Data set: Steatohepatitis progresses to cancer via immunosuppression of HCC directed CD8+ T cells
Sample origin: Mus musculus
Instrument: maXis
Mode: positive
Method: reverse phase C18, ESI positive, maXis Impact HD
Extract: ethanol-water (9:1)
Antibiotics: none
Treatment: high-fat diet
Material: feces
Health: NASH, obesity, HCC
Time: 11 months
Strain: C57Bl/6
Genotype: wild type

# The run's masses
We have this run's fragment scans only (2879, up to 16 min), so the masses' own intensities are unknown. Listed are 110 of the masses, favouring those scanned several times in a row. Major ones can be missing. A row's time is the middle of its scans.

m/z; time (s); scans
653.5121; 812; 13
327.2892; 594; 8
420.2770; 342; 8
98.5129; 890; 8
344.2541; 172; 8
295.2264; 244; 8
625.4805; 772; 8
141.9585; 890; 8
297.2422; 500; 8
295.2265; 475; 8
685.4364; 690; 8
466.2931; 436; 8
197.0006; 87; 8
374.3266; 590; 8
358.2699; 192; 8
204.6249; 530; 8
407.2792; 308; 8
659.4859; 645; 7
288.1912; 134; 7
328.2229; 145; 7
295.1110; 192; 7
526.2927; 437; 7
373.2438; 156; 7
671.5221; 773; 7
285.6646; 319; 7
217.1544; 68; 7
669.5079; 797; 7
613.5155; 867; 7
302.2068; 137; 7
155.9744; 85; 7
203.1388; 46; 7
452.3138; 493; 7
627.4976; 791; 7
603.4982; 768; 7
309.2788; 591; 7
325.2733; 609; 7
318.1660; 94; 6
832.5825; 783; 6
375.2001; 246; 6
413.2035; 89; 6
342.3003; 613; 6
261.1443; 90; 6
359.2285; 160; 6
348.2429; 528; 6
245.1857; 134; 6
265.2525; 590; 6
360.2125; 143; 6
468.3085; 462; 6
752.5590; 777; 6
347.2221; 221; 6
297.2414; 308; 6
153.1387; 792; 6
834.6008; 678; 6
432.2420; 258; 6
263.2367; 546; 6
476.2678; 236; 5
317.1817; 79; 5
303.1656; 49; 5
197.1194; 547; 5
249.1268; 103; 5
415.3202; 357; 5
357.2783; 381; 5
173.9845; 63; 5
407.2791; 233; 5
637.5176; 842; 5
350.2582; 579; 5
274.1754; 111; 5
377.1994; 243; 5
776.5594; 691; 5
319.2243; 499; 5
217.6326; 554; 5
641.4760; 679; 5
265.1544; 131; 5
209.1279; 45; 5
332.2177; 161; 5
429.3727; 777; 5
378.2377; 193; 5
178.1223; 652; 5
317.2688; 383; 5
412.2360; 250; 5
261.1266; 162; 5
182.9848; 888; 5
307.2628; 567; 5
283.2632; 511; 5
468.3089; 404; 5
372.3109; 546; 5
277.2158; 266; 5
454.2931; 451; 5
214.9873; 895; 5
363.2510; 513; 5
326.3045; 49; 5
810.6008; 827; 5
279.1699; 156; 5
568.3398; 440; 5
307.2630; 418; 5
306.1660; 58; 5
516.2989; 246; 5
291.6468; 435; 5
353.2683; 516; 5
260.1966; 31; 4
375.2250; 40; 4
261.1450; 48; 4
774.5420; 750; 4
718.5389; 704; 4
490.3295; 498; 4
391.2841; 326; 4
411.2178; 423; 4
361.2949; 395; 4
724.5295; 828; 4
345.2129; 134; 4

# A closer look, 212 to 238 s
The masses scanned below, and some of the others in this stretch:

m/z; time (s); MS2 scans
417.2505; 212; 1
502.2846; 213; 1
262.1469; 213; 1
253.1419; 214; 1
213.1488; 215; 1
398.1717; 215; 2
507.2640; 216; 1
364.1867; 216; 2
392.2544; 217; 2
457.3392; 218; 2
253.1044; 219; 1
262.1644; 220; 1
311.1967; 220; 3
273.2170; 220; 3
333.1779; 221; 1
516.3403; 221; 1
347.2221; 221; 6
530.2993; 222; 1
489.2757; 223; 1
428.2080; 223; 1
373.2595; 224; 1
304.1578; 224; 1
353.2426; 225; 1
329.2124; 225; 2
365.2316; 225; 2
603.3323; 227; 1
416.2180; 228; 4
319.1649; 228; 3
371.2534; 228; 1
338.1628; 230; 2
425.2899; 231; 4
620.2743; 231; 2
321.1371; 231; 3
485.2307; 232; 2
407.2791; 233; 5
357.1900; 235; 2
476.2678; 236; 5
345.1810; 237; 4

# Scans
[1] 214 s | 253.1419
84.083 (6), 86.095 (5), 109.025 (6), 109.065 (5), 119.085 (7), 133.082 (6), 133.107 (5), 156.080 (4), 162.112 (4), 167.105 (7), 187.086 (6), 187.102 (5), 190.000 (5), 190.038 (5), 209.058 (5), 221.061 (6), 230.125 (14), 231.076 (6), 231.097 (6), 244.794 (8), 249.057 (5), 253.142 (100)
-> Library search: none. Formula: undetermined. Fragments with one fitting formula: 156.080 C11H10N+, 119.085 C9H11+, 109.065 C7H9O+.

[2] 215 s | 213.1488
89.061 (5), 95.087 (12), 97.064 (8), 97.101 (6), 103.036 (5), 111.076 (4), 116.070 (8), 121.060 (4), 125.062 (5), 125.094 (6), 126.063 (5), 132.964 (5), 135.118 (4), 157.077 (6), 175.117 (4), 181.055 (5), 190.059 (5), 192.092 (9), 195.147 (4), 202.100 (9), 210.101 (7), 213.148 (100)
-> Ion formula probably C12H21O3+.

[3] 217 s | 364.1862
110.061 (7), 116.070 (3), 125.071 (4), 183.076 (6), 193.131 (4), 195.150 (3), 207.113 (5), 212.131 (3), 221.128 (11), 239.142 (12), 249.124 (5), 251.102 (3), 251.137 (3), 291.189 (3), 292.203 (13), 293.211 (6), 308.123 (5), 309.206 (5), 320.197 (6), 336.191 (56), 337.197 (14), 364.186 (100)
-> Composition C18H26N3O5+; not identified further.
Peak assignments:
110.061 = C6H8NO+
116.070 = C5H10NO2+
125.071 = C6H9N2O+
183.076 = C8H11N2O3+
207.113 = C11H15N2O2+
221.128 = C12H17N2O2+
239.142 = C15H17N3+•
249.124 = C13H17N2O3+
251.102 = C12H15N2O4+
292.203 = C16H26N3O2+ (loss of C2O3)
308.123 = C14H18N3O5+ (loss of C4H8)
320.197 = C17H26N3O3+ (loss of CO2)
336.191 = C17H26N3O4+ (loss of CO)
364.186 = C18H26N3O5+ (precursor)

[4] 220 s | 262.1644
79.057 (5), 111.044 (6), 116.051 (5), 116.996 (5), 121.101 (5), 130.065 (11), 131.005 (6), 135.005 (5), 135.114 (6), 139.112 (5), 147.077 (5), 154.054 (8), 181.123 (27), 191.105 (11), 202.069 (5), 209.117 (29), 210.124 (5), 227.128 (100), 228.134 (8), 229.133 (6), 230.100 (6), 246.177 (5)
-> Composition C12H24NO5+; not identified further.
Peak assignments:
111.044 = C6H7O2+
121.101 = C9H13+
130.065 = C9H8N+
139.112 = C9H15O+
181.123 = C11H17O2+
209.117 = C12H17O3+ (loss of 2 H2O + NH3)
227.128 = C12H19O4+ (loss of H2O + NH3)

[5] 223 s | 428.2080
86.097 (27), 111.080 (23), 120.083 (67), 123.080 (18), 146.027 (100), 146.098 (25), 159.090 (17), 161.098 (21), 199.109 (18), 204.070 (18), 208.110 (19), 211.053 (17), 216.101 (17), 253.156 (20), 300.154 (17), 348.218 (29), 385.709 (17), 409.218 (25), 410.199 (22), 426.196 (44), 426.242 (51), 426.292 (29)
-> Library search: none. Formula: undetermined. Neutral losses: H2O to 410.199. Fragments with one fitting formula: 86.097 C5H12N+. Possible markers: 86.097 (leucine or isoleucine immonium).

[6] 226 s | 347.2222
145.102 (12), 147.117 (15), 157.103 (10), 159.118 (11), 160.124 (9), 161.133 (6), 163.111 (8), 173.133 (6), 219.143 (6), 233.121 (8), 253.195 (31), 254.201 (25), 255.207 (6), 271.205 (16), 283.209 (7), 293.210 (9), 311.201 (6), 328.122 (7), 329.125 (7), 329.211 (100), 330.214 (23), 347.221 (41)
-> Composition C21H31O4+; not identified further.
Peak assignments:
145.102 = C11H13+
147.117 = C11H15+
159.118 = C12H15+
161.133 = C12H17+
163.111 = C11H15O+
173.133 = C13H17+
253.195 = C19H25+ (loss of C2H6O4)
271.205 = C19H27O+ (loss of C2H4O3)
311.201 = C21H27O2+ (loss of 2 H2O)
329.211 = C21H29O3+ (loss of H2O)
347.221 = C21H31O4+ (precursor)

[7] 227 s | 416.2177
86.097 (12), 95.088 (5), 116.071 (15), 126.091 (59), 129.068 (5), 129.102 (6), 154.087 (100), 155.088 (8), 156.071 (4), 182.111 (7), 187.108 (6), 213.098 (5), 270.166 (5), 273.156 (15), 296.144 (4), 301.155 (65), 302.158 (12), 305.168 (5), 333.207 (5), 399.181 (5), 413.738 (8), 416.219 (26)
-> C22H30N3O5+; most likely C22H29N3O5 as [M+H]+. No structure assigned.
Peak assignments:
86.097 = C5H12N+
116.071 = C5H10NO2+
126.091 = C7H12NO+
129.102 = C6H13N2O+
154.087 = C8H12NO2+
187.108 = C8H15N2O3+
301.155 = C17H21N2O3+
333.207 = C20H29O4+ (loss of C2HN3O)
416.219 = C22H30N3O5+ (precursor)

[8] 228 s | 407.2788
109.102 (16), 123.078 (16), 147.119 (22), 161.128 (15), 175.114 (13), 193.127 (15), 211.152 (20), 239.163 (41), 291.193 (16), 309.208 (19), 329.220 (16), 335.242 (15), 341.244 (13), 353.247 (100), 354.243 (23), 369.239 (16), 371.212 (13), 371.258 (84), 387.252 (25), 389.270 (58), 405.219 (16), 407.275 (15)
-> C24H39O5+; most likely C24H38O5 as [M+H]+. No structure assigned.

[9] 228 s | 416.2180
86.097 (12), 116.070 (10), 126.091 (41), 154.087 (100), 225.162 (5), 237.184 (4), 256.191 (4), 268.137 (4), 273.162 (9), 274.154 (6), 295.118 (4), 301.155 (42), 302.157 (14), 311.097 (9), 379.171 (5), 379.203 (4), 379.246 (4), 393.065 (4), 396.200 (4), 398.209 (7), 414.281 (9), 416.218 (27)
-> C22H30N3O5+; most likely C22H29N3O5 as [M+H]+. No structure assigned.
Peak assignments:
86.097 = C5H12N+
116.070 = C5H10NO2+
126.091 = C7H12NO+
154.087 = C8H12NO2+
274.154 = C15H20N3O2+
301.155 = C17H21N2O3+
398.209 = C22H28N3O4+ (loss of H2O)
416.218 = C22H30N3O5+ (precursor)

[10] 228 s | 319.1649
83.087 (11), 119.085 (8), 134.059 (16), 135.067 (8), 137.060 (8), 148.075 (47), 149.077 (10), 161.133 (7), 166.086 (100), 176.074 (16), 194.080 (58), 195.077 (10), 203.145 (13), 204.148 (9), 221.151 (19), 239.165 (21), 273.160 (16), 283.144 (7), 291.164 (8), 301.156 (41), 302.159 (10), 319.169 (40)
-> Composition C17H23N2O4+; not identified further. This scan alone may not settle the call.

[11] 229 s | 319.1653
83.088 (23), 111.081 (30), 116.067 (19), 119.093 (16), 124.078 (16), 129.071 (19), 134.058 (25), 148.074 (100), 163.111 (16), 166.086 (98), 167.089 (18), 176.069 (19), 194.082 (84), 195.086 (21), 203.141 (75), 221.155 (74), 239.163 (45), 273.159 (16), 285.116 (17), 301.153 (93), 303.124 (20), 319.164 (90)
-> C17H23N2O4+; most likely C17H22N2O4 as [M+H]+. No structure assigned.

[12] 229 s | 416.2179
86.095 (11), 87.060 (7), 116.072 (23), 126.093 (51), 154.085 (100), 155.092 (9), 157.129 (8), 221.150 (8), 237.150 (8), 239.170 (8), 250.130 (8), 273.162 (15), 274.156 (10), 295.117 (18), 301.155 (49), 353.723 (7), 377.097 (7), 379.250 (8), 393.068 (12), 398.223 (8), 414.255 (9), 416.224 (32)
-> Ion formula probably C22H30N3O5+.

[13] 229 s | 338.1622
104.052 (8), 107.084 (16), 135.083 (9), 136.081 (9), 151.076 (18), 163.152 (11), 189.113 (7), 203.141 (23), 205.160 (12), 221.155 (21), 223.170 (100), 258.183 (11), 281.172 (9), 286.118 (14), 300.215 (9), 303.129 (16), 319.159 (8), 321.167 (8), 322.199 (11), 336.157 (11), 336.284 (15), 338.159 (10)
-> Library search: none. Formula: undetermined.

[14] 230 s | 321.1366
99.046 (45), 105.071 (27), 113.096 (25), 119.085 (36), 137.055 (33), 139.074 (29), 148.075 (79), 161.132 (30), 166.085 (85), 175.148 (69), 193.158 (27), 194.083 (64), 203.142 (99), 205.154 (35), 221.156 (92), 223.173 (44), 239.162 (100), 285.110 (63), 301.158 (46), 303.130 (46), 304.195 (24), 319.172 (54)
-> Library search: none. Formula: undetermined. Fragments with one fitting formula: 119.085 C9H11+, 113.096 C7H13O+, 105.071 C8H9+.

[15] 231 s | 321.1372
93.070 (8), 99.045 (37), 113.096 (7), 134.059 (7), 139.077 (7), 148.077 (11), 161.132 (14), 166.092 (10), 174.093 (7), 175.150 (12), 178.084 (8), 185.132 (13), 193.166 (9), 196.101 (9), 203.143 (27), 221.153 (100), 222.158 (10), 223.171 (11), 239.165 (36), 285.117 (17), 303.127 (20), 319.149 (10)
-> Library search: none. Formula: undetermined. Neutral losses: H2O to 303.127, 2 H2O to 285.117. Fragments with one fitting formula: 161.132 C12H17+, 113.096 C7H13O+, 93.070 C7H9+.

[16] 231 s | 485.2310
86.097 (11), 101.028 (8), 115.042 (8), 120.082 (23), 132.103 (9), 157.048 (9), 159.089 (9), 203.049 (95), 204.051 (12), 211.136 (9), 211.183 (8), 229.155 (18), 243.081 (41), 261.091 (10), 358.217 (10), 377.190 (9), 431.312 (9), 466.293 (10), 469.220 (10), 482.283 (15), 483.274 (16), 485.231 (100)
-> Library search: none. Formula: undetermined. Fragments with one fitting formula: 132.103 C6H14NO2+, 86.097 C5H12N+.

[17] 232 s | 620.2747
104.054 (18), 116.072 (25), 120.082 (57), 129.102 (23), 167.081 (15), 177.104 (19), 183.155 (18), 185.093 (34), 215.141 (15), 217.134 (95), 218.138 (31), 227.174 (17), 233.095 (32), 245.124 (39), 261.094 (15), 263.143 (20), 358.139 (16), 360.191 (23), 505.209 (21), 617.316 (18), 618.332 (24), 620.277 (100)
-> Ion formula probably C29H42N5O8S+.
Peak assignments:
104.054 = C4H10NS+
129.102 = C6H13N2O+
167.081 = C8H11N2O2+
185.093 = C8H13N2O3+
217.134 = C13H17N2O+
261.094 = C15H17O2S+
505.209 = C27H29N4O6+
620.277 = C29H42N5O8S+ (precursor)

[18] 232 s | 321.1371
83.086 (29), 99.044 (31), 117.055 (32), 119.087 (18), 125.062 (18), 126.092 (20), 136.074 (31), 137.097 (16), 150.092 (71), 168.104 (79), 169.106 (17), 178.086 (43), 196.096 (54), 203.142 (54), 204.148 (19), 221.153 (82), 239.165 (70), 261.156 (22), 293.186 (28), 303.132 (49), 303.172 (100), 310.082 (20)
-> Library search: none. Formula: undetermined. Fragments with one fitting formula: 150.092 C9H12NO+, 126.092 C7H12NO+, 117.055 C5H9O3+, 99.044 C5H7O2+, 83.086 C6H11+.

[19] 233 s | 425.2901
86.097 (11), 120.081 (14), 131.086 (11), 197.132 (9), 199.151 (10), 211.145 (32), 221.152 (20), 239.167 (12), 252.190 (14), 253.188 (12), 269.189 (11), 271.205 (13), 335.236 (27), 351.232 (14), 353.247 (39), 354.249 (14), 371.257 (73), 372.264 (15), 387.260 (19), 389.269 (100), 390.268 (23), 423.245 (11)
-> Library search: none. Formula: undetermined. Neutral losses: 2 H2O to 389.269. Fragments with one fitting formula: 131.086 C10H11+, 120.081 C8H10N+.

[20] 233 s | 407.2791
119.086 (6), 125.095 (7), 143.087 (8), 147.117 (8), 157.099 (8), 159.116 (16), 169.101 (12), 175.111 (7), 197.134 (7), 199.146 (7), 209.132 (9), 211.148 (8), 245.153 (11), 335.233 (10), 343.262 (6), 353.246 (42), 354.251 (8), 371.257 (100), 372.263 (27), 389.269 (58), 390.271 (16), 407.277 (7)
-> Composition C24H39O5+; not identified further. This scan alone may not settle the call.

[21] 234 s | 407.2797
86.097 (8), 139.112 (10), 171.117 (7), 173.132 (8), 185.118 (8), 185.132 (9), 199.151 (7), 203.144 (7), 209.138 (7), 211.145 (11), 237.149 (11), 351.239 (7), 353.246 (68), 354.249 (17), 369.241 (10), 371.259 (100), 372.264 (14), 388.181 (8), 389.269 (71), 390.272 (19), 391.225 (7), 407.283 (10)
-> [M+H]+ of C24H38O5; a weak lead is 3-Dehydrocholic acid, CC(CCC(=O)O)C1CCC2C3C(O)CC4CC(=O)CCC4(C)C3CC(O)C12C or something close to it.
Structure candidates for C24H38O5 [M+H]+, most likely first:
3-Dehydrocholic acid, CC(CCC(=O)O)C1CCC2C3C(O)CC4CC(=O)CCC4(C)C3CC(O)C12C 24%
other 76%
Peak assignments:
139.112 = C9H15O+
171.117 = C13H15+
173.132 = C13H17+
185.118 = C10H17O3+
185.132 = C14H17+
209.138 = C9H21O5+
237.149 = C14H21O3+
353.246 = C24H33O2+ (loss of 3 H2O)
371.259 = C24H35O3+ (loss of 2 H2O)
389.269 = C24H37O4+ (loss of H2O)
407.283 = C24H39O5+ (precursor)

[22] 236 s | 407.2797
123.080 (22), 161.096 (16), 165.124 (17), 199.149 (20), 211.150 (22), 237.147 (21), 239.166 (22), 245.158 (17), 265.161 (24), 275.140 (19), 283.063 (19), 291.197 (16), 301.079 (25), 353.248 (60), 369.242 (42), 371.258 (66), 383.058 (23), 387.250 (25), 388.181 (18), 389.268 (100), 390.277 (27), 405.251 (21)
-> C24H39O5+; most likely C24H38O5 as [M+H]+. No structure assigned.

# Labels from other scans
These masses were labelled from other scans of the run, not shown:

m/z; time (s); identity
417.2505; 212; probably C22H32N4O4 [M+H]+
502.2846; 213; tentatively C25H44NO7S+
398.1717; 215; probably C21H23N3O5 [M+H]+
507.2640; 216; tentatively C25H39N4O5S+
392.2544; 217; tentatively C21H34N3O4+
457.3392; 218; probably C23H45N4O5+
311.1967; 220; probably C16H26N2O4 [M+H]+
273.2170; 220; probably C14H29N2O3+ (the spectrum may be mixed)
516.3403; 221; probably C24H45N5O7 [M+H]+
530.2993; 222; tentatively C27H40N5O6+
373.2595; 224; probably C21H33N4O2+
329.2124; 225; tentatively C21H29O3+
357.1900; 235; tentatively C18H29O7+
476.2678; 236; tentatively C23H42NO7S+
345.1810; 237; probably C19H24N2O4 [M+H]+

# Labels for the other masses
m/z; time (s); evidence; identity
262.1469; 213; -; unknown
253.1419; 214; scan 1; unknown
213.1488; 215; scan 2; tentatively C12H21O3+
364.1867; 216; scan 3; C18H26N3O5+
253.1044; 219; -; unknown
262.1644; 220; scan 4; C12H24NO5+
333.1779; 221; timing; probably [M+Na]+ of the molecule that gives 311.1967 (C16H26N2O4)
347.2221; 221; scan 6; C21H31O4+
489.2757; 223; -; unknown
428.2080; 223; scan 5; unknown
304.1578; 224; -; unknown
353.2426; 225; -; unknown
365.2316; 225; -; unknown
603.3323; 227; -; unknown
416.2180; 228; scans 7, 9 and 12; probably C22H29N3O5 [M+H]+
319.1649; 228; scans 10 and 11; probably C17H22N2O4 [M+H]+
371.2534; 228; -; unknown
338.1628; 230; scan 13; unknown
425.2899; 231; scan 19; unknown
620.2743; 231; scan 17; tentatively C29H42N5O8S+
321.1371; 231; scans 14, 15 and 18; unknown
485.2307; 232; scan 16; unknown
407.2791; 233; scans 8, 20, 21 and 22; tentatively 3-Dehydrocholic acid or an isomer, C24H38O5 [M+H]+

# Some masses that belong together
- At 220 s, 2 masses probably come from one molecule, C16H26N2O4: 311.1967 [M+H]+ and 333.1779 [M+Na]+.